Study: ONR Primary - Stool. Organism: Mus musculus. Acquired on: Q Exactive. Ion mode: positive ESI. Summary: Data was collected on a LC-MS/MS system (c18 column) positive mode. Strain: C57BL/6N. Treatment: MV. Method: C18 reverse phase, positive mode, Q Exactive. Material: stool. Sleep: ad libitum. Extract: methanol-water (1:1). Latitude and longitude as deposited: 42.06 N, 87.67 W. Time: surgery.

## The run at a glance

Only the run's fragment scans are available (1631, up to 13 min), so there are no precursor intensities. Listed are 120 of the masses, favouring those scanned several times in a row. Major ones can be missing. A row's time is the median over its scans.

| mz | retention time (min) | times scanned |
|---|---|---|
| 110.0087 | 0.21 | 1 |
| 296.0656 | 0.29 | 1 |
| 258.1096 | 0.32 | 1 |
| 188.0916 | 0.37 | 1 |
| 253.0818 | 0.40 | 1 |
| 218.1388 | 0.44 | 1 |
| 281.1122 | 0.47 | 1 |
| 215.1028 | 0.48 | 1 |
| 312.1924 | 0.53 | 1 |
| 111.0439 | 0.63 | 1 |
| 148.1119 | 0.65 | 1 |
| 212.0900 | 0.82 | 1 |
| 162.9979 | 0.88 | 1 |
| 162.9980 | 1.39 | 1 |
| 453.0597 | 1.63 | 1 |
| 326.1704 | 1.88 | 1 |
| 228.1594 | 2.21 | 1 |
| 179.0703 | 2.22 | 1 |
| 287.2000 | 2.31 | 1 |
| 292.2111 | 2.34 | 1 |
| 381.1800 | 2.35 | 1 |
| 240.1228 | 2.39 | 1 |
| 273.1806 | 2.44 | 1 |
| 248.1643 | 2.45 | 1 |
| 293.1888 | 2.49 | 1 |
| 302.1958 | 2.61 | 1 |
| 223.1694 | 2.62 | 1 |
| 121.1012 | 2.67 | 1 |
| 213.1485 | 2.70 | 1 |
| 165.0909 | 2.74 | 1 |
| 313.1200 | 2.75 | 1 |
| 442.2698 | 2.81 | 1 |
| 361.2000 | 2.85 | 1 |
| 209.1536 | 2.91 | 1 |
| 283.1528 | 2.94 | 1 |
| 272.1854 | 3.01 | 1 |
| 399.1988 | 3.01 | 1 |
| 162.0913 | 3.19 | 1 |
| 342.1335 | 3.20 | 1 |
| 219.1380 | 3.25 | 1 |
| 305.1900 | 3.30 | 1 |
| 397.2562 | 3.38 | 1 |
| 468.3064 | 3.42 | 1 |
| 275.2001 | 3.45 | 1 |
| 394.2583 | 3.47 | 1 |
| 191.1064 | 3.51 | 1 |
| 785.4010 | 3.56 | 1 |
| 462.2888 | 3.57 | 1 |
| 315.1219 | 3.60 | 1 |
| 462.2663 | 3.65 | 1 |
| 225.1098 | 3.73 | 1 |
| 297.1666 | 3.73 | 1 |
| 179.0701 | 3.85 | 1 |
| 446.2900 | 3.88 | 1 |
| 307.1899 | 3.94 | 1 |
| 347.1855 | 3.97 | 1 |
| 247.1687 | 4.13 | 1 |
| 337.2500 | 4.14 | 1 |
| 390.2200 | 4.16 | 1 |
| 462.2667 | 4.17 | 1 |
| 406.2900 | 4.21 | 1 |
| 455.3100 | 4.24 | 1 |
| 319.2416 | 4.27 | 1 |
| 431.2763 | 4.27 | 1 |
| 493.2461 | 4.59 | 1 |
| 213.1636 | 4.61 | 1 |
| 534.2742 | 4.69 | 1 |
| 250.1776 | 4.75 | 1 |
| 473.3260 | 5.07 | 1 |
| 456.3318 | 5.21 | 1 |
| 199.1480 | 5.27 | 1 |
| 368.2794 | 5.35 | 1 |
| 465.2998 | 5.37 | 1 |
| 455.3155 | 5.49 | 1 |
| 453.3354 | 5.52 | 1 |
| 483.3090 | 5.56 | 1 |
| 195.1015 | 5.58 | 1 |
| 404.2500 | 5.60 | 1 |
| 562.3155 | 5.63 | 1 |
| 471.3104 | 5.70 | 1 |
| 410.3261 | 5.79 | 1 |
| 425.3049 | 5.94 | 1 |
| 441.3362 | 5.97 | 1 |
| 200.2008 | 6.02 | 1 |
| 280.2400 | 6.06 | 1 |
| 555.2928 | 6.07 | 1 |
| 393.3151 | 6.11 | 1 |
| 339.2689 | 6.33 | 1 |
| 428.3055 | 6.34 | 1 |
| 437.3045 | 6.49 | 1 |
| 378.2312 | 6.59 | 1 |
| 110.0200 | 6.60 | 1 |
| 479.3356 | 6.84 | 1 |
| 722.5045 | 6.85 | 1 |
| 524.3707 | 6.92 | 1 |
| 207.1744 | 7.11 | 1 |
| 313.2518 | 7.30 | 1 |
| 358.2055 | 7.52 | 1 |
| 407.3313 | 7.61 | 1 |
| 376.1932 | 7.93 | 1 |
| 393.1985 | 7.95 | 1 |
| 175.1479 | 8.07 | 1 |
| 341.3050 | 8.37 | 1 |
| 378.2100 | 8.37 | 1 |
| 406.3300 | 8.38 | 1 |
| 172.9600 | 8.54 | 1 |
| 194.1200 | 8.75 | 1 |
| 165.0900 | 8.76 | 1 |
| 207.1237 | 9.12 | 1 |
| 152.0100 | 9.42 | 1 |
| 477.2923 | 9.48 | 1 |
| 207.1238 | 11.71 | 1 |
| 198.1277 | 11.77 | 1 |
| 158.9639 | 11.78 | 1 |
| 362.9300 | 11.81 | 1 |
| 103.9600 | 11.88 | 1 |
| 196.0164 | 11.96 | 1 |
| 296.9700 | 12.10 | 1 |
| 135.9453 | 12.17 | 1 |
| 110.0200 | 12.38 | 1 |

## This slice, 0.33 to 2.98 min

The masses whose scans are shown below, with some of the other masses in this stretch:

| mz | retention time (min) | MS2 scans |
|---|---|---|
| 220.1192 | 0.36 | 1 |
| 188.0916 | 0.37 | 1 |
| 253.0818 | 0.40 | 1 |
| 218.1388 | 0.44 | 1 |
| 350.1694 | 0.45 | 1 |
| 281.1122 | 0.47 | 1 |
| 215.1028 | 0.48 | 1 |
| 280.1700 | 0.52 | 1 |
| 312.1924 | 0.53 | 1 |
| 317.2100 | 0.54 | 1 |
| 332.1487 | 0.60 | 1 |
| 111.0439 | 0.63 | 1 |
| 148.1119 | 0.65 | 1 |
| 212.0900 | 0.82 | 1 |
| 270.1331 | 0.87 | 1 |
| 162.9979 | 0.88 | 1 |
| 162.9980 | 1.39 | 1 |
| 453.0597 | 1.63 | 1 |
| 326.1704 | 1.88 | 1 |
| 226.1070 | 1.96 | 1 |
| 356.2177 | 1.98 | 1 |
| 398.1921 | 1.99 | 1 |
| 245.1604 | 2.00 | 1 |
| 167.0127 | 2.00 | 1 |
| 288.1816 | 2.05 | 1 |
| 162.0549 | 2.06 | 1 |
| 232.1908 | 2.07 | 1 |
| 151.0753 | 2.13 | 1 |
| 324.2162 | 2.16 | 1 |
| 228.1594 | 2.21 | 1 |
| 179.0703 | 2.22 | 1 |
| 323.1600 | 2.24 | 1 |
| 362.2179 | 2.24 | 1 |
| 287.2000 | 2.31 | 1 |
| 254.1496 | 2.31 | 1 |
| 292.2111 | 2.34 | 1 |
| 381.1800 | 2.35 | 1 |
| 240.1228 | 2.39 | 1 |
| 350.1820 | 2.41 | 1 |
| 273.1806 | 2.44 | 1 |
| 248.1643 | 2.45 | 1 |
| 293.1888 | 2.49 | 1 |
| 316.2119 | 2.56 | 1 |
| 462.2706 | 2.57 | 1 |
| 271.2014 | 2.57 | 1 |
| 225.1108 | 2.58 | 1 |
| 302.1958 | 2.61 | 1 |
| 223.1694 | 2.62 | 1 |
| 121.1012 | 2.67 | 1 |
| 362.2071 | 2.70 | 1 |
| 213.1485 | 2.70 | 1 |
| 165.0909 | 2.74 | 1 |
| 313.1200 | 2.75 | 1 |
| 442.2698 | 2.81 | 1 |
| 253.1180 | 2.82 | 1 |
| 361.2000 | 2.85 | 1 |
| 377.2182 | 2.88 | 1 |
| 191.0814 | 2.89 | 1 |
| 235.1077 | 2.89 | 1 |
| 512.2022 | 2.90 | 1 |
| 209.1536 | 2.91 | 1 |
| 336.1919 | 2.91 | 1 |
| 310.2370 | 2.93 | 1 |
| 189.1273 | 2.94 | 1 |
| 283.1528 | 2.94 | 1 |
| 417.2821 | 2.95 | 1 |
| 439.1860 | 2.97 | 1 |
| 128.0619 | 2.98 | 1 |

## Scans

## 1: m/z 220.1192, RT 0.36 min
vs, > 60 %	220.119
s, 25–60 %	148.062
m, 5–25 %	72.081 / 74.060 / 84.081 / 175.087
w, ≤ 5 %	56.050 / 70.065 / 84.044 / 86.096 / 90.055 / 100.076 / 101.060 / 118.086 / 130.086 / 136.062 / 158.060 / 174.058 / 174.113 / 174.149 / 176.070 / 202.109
The ion is C10H14N5O+. Confidence 0.91.
Assigned peaks: m/z 220.119 C10H14N5O+ (precursor) | m/z 202.109 C10H12N5+ (H2O lost) | m/z 148.062 C6H6N5+ (C4H8O lost) | m/z 136.062 C5H6N5+ (C5H8O lost) | m/z 100.076 C5H10NO+ | m/z 84.081 C5H10N+ | m/z 84.044 C4H6NO+ | m/z 74.060 C3H8NO+ | m/z 72.081 C4H10N+ | m/z 70.065 C4H8N+ | m/z 56.050 C3H6N+

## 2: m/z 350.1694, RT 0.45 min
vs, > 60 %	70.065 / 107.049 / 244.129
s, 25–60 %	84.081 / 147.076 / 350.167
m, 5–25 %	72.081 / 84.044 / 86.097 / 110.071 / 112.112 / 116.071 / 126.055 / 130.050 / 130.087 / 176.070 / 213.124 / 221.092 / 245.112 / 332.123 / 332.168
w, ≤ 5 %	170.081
Ion C15H25N3NaO5+, likely [M+Na]+ of C15H25N3O5; structure open. This ion alone may not settle the call. Confidence 0.86.
Assigned peaks: m/z 350.167 C15H25N3NaO5+ (precursor) | m/z 245.112 C10H17N2O5+ | m/z 244.129 C10H18N3O4+ | m/z 221.092 C11H13N2O3+ | m/z 213.124 C10H17N2O3+ | m/z 176.070 C10H10NO2+ | m/z 170.081 C8H12NO3+ | m/z 147.076 C5H11N2O3+ | m/z 130.087 C6H12NO2+ | m/z 130.050 C5H8NO3+ | m/z 126.055 C6H8NO2+ | m/z 116.071 C5H10NO2+ | m/z 112.112 C7H14N+ | m/z 110.071 C5H8N3+ | m/z 107.049 C7H7O+ | m/z 86.097 C5H12N+ | m/z 84.081 C5H10N+ | m/z 84.044 C4H6NO+ | m/z 72.081 C4H10N+ | m/z 70.065 C4H8N+

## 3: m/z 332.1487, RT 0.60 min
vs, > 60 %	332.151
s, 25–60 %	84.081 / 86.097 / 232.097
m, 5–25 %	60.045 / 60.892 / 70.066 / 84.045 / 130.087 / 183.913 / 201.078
Tentative composition C18H22NO5+. Confidence 0.81.
Assigned peaks: m/z 332.151 C18H22NO5+ (precursor) | m/z 232.097 C13H14NO3+ | m/z 201.078 C12H11NO2+• | m/z 86.097 C5H12N+ | m/z 84.081 C5H10N+ | m/z 84.045 C4H6NO+ | m/z 70.066 C4H8N+ | m/z 60.045 C2H6NO+

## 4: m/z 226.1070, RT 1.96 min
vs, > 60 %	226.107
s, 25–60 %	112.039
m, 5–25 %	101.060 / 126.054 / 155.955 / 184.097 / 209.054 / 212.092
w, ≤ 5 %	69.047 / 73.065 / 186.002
Tentative composition C11H16NO4+. Confidence 0.68.
Structure candidates for C11H15NO4 [M+H]+, most likely first: 1-O-tert-butyl 2-O-methyl pyrrole-1,2-dicarboxylate, COC(=O)c1cccn1C(=O)OC(C)(C)C: 10% | other: 90%
Assigned peaks: m/z 226.107 C11H16NO4+ (precursor) | m/z 212.092 C10H14NO4+ (CH2 lost) | m/z 184.097 C9H14NO3+ (C2H2O lost) | m/z 126.054 C6H8NO2+ | m/z 112.039 C5H6NO2+ | m/z 101.060 C5H9O2+ | m/z 73.065 C4H9O+

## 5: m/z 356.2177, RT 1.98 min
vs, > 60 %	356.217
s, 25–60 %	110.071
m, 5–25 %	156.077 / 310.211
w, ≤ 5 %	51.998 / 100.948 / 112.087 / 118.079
Ion C17H30N3O5+, likely [M+H]+ of C17H29N3O5; structure open. This scan alone may not settle the call. Confidence 0.82.
Assigned peaks: m/z 356.217 C17H30N3O5+ (precursor) | m/z 310.211 C16H28N3O3+ (CH2O2 lost) | m/z 156.077 C6H10N3O2+ | m/z 112.087 C5H10N3+ | m/z 110.071 C5H8N3+

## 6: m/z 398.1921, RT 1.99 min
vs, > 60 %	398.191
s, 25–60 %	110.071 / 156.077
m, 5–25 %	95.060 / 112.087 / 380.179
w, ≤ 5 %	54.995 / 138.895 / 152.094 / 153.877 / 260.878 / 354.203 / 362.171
Ion C18H28N3O7+, likely [M+H]+ of C18H27N3O7; structure open. This scan alone may not settle the call. Confidence 0.87.
Assigned peaks: m/z 398.191 C18H28N3O7+ (precursor) | m/z 362.171 C18H24N3O5+ (2 H2O lost) | m/z 354.203 C17H28N3O5+ (CO2 lost) | m/z 156.077 C6H10N3O2+ | m/z 152.094 C8H12N2O+• | m/z 112.087 C5H10N3+ | m/z 110.071 C5H8N3+ | m/z 95.060 C5H7N2+

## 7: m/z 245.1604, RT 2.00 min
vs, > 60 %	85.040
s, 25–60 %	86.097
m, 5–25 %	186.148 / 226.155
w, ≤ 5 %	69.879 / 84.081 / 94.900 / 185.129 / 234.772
Tentative composition C10H21N4O3+. Confidence 0.62.
Assigned peaks: m/z 86.097 C5H12N+ | m/z 85.040 C3H5N2O+

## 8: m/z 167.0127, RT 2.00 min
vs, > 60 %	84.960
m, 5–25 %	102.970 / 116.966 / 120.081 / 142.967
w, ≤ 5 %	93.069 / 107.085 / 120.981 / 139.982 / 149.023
Likely calcium adduct ion: CaC5H7N2O2+. Confidence 0.86.

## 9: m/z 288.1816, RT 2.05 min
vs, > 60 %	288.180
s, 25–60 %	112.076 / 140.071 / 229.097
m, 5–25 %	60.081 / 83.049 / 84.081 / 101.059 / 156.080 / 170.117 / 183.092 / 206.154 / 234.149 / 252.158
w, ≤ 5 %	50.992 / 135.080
Tentative composition C14H26NO5+. This scan alone may not settle the call. Confidence 0.80.
Assigned peaks: m/z 288.180 C14H26NO5+ (precursor) | m/z 234.149 C14H20NO2+ (3 H2O lost) | m/z 206.154 C13H20NO+ | m/z 170.117 C9H16NO2+ | m/z 156.080 C11H10N+ | m/z 140.071 C7H10NO2+ | m/z 135.080 C9H11O+ | m/z 112.076 C6H10NO+ | m/z 101.059 C5H9O2+ | m/z 84.081 C5H10N+ | m/z 83.049 C5H7O+ | m/z 60.081 C3H10N+

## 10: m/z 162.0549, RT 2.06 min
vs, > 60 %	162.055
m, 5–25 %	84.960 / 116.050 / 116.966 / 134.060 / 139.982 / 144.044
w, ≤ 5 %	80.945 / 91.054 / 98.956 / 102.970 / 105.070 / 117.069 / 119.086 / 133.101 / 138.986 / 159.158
Ion C9H8NO2+, likely [M+H]+ of C9H7NO2; structure open.

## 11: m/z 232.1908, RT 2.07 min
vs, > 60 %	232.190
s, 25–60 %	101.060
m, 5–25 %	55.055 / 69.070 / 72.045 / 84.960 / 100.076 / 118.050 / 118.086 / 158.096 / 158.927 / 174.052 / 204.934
Tentative composition C12H26NO3+. Confidence 0.58.
Assigned peaks: m/z 232.190 C12H26NO3+ (precursor) | m/z 118.086 C5H12NO2+ | m/z 118.050 C4H8NO3+ | m/z 101.060 C5H9O2+ | m/z 100.076 C5H10NO+ | m/z 69.070 C5H9+ | m/z 55.055 C4H7+

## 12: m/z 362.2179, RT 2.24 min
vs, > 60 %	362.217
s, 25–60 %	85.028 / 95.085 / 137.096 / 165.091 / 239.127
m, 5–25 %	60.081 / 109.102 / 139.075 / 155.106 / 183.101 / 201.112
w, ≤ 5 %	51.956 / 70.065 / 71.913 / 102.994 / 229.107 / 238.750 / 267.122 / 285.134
Lipid CAR 10:1;O3 (C17H31NO7, [M+H]+); chains and positions are not fixed. Confidence 0.98.
Assigned peaks: m/z 362.217 C17H32NO7+ (precursor) | m/z 285.134 C14H21O6+ | m/z 267.122 C14H19O5+ | m/z 229.107 C11H17O5+ | m/z 201.112 C10H17O4+ | m/z 183.101 C10H15O3+ | m/z 165.091 C10H13O2+ | m/z 155.106 C9H15O2+ | m/z 139.075 C8H11O2+ | m/z 137.096 C9H13O+ | m/z 109.102 C8H13+ | m/z 95.085 C7H11+ | m/z 85.028 C4H5O2+ | m/z 70.065 C4H8N+ | m/z 60.081 C3H10N+

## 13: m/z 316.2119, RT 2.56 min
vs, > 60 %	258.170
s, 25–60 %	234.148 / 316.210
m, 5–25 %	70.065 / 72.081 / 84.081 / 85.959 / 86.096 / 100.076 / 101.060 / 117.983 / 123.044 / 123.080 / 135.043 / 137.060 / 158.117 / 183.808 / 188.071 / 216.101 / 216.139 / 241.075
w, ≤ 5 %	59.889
Tentative composition C16H30NO5+. This scan alone may not settle the call. Confidence 0.88.
Assigned peaks: m/z 316.210 C16H30NO5+ (precursor) | m/z 258.170 C13H24NO4+ (C3H6O lost) | m/z 234.148 C14H20NO2+ | m/z 216.139 C14H18NO+ | m/z 158.117 C8H16NO2+ | m/z 137.060 C8H9O2+ | m/z 135.043 C8H7O2+ | m/z 123.080 C8H11O+ | m/z 123.044 C7H7O2+ | m/z 101.060 C5H9O2+ | m/z 100.076 C5H10NO+ | m/z 86.096 C5H12N+ | m/z 84.081 C5H10N+ | m/z 72.081 C4H10N+ | m/z 70.065 C4H8N+

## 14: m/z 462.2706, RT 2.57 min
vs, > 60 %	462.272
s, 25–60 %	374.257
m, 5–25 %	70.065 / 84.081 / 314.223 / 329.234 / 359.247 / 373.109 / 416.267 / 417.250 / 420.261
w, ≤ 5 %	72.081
Tentative composition C23H36N5O5+. This scan alone may not settle the call. Confidence 0.78.
Assigned peaks: m/z 462.272 C23H36N5O5+ (precursor) | m/z 420.261 C21H34N5O4+ (C2H2O lost) | m/z 417.250 C22H33N4O4+ (CH3NO lost) | m/z 416.267 C22H34N5O3+ (CH2O2 lost) | m/z 374.257 C22H34N2O3+• | m/z 314.223 C19H28N3O+ | m/z 84.081 C5H10N+ | m/z 72.081 C4H10N+ | m/z 70.065 C4H8N+

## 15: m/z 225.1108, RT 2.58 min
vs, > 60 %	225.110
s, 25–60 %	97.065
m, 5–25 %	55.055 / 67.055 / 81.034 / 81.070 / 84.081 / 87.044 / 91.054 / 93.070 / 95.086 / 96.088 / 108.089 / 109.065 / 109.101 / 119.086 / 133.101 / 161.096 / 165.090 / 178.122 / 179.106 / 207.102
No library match. No confident formula. Mass differences fit CH2O2 to 179.106, C2H4O2 to 165.090, C5H8O4 to 93.070. By mass alone: 133.101 C10H13+, 119.086 C9H11+, 109.101 C8H13+, 109.065 C7H9O+, 97.065 C6H9O+, 95.086 C7H11+, 93.070 C7H9+, 91.054 C7H7+, 87.044 C4H7O2+, 84.081 C5H10N+, 81.070 C6H9+, 81.034 C5H5O+, 67.055 C5H7+, 55.055 C4H7+. Often a marker: 91.054 (benzyl or tropylium), 84.081 (lysine or pipecolate immonium); isomers are possible.

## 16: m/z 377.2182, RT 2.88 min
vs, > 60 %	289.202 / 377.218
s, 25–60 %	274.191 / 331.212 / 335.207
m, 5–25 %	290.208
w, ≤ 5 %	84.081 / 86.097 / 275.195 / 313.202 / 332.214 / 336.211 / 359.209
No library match. Ranked ion formulas (unconfirmed): C19H29N4O4+, score 0.88. If right, neutral C19H28N4O4, [M+H]+. Under C19H29N4O4+: assigned product ions: 359.209 C19H27N4O3+, 335.207 C17H27N4O3+, 331.212 C18H27N4O2+, 313.202 C18H25N4O+, 289.202 C16H25N4O+, 274.191 C16H24N3O+. Mass differences fit C2H2O to 335.207, CH2O2 to 331.212.

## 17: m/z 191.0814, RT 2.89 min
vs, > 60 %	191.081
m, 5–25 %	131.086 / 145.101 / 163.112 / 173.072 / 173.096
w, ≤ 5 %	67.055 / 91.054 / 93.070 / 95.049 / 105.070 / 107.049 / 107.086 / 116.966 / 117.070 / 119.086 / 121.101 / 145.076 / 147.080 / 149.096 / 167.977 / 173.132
Tentative composition C10H11N2O2+. May be an in-source fragment.

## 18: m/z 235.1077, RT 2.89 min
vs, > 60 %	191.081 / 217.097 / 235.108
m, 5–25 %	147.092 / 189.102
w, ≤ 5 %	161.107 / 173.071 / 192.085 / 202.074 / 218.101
Tentatively 4-(2-hydroxyethyl)-6,7-dimethyl-1H-quinoxaline-2,3-dione, Cc1cc2[nH]c(=O)c(=O)n(CCO)c2cc1C (C12H14N2O3, [M+H]+). Confidence 0.56.
Structure candidates for C12H14N2O3 [M+H]+, most likely first: 4-(2-hydroxyethyl)-6,7-dimethyl-1H-quinoxaline-2,3-dione, Cc1cc2[nH]c(=O)c(=O)n(CCO)c2cc1C: 56% | other: 44%
Assigned peaks: m/z 235.108 C12H15N2O3+ (precursor) | m/z 217.097 C12H13N2O2+ (H2O lost) | m/z 191.081 C10H11N2O2+ (C2H4O lost) | m/z 189.102 C11H13N2O+ (CH2O2 lost) | m/z 173.071 C10H9N2O+ (C2H6O2 lost) | m/z 161.107 C10H13N2+ (C2H2O3 lost) | m/z 147.092 C9H11N2+ (C3H4O3 lost)

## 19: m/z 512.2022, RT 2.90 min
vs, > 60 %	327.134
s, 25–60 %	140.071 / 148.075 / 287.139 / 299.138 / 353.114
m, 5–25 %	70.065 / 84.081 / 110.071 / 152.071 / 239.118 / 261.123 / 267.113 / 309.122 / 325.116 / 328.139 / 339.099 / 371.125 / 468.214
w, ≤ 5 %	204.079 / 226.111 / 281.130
Tentative composition C26H30N3O8+. Confidence 0.75.
Assigned peaks: m/z 468.214 C25H30N3O6+ (CO2 lost) | m/z 371.125 C19H19N2O6+ | m/z 353.114 C19H17N2O5+ | m/z 339.099 C18H15N2O5+ | m/z 327.134 C18H19N2O4+ | m/z 309.122 C18H17N2O3+ | m/z 299.138 C17H19N2O3+ | m/z 287.139 C16H19N2O3+ | m/z 267.113 C16H15N2O2+ | m/z 261.123 C14H17N2O3+ | m/z 239.118 C15H15N2O+ | m/z 152.071 C8H10NO2+ | m/z 148.075 C9H10NO+ | m/z 140.071 C7H10NO2+ | m/z 110.071 C5H8N3+ | m/z 84.081 C5H10N+ | m/z 70.065 C4H8N+

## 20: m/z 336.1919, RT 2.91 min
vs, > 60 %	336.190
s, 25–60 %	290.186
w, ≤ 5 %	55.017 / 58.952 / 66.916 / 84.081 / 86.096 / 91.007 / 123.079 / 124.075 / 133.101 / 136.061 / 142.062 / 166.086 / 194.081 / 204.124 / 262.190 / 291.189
Ion C17H26N3O4+, likely [M+H]+ of C17H25N3O4; structure open. This scan alone may not settle the call. Confidence 0.81.
Structure candidates for C17H25N3O4 [M+H]+, most likely first: Ile-Gly-Phe, CCC(C)C(N)C(=O)NCC(=O)NC(Cc1ccccc1)C(=O)O: 48% | Leu-Gly-Phe, CC(C)CC(N)C(=O)NCC(=O)NC(Cc1ccccc1)C(=O)O: 12% | other: 40%
Assigned peaks: m/z 336.190 C17H26N3O4+ (precursor) | m/z 290.186 C16H24N3O2+ (CH2O2 lost) | m/z 194.081 C10H12NO3+ | m/z 166.086 C9H12NO2+ | m/z 136.061 C4H10NO4+ | m/z 133.101 C10H13+ | m/z 124.075 C7H10NO+ | m/z 123.079 C8H11O+ | m/z 86.096 C5H12N+ | m/z 84.081 C5H10N+ | m/z 55.017 C3H3O+

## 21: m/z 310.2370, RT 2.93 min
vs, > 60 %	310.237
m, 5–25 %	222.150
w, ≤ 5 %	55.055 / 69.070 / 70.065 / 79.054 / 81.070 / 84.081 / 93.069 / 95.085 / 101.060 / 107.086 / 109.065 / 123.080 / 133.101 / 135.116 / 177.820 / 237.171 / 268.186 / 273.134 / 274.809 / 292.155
Tentative composition C18H32NO3+. Confidence 0.87.
Assigned peaks: m/z 310.237 C18H32NO3+ (precursor) | m/z 135.116 C10H15+ | m/z 133.101 C10H13+ | m/z 123.080 C8H11O+ | m/z 109.065 C7H9O+ | m/z 107.086 C8H11+ | m/z 101.060 C5H9O2+ | m/z 95.085 C7H11+ | m/z 93.069 C7H9+ | m/z 84.081 C5H10N+ | m/z 81.070 C6H9+ | m/z 79.054 C6H7+ | m/z 70.065 C4H8N+ | m/z 69.070 C5H9+ | m/z 55.055 C4H7+

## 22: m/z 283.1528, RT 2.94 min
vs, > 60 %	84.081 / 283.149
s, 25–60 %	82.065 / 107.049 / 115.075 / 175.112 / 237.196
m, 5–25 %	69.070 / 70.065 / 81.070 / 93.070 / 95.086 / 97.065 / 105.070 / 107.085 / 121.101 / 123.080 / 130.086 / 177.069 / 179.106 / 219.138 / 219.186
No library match. No confident formula. Mass differences fit C6H10O5 to 121.101. By mass alone: 130.086 C6H12NO2+, 123.080 C8H11O+, 121.101 C9H13+, 115.075 C6H11O2+, 107.085 C8H11+, 107.049 C7H7O+, 105.070 C8H9+, 97.065 C6H9O+, 95.086 C7H11+, 93.070 C7H9+, 84.081 C5H10N+, 82.065 C5H8N+, 81.070 C6H9+, 70.065 C4H8N+, 69.070 C5H9+. Often a marker: 84.081 (lysine or pipecolate immonium); isomers are possible.

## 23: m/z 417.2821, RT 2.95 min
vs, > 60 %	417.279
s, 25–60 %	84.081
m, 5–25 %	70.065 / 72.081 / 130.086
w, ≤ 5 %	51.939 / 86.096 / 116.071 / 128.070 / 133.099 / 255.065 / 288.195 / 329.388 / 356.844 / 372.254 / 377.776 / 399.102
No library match. No confident formula. By mass alone: 130.086 C6H12NO2+, 128.070 C6H10NO2+, 116.071 C5H10NO2+, 86.096 C5H12N+, 84.081 C5H10N+, 72.081 C4H10N+, 70.065 C4H8N+. Often a marker: 86.096 (leucine or isoleucine immonium), 84.081 (lysine or pipecolate immonium), 70.065 (proline immonium); isomers are possible.

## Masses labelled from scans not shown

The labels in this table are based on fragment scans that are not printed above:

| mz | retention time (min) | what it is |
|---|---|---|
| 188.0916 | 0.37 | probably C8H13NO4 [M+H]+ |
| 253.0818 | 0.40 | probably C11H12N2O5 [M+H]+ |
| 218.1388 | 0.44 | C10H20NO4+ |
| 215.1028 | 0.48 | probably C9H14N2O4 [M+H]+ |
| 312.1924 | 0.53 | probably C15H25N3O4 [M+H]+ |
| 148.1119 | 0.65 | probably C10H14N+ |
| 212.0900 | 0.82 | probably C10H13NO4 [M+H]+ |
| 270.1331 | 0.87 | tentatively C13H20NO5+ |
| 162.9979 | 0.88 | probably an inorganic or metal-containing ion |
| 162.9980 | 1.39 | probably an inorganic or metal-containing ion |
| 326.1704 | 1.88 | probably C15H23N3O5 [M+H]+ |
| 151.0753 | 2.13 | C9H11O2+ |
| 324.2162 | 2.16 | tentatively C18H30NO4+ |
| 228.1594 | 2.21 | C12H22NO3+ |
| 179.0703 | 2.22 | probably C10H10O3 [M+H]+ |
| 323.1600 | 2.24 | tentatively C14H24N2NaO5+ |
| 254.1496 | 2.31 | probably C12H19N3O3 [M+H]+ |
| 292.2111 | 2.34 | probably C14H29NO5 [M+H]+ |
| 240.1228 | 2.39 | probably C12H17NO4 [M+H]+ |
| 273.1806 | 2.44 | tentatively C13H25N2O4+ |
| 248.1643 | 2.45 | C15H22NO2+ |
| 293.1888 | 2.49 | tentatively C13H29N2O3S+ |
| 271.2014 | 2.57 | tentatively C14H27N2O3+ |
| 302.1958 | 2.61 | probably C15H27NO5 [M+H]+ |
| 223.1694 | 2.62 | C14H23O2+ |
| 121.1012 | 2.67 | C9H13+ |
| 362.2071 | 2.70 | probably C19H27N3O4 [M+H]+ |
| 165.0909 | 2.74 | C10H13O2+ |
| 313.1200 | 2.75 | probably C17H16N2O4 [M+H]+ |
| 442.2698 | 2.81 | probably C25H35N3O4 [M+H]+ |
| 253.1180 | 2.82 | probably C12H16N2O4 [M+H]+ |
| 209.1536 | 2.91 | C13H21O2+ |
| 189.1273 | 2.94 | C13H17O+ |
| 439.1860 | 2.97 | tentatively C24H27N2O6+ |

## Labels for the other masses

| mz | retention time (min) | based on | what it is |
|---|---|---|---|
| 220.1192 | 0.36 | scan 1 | C10H14N5O+ |
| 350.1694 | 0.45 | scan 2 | probably C15H25N3O5 [M+Na]+ |
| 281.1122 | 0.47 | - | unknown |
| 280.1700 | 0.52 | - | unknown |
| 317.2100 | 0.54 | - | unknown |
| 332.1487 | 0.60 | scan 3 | tentatively C18H22NO5+ |
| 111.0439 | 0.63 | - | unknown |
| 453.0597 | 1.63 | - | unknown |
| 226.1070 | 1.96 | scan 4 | tentatively C11H16NO4+ |
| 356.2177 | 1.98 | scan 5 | probably C17H29N3O5 [M+H]+ |
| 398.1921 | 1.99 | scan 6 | probably C18H27N3O7 [M+H]+ |
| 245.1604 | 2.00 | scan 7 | tentatively C10H21N4O3+ |
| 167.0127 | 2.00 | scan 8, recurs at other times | probably a calcium adduct ion (perhaps background, or a peak's tail) |
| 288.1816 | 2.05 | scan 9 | tentatively C14H26NO5+ |
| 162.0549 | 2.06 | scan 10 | probably C9H7NO2 [M+H]+ |
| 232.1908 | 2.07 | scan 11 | tentatively C12H26NO3+ |
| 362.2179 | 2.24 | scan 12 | CAR 10:1;O3, C17H31NO7 [M+H]+ |
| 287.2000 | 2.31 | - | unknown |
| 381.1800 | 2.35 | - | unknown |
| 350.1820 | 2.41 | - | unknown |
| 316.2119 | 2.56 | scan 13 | tentatively C16H30NO5+ |
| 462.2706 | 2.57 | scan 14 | tentatively C23H36N5O5+ |
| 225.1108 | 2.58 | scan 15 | unknown |
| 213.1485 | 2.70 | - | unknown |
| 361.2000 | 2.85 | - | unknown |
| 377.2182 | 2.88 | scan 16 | unknown |
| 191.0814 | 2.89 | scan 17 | tentatively C10H11N2O2+ |
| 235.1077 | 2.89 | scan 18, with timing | tentatively 4-(2-hydroxyethyl)-6,7-dimethyl-1H-quinoxaline-2,3-dione, C12H14N2O3 [M+H]+, though it may just be [M+H-H2O]+ of the molecule that gives 253.1180 (C12H16N2O4) |
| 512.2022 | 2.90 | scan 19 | tentatively C26H30N3O8+ |
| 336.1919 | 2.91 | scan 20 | probably C17H25N3O4 [M+H]+ |
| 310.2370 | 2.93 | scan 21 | tentatively C18H32NO3+ |
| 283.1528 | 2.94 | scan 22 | unknown |
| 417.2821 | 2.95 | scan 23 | unknown |
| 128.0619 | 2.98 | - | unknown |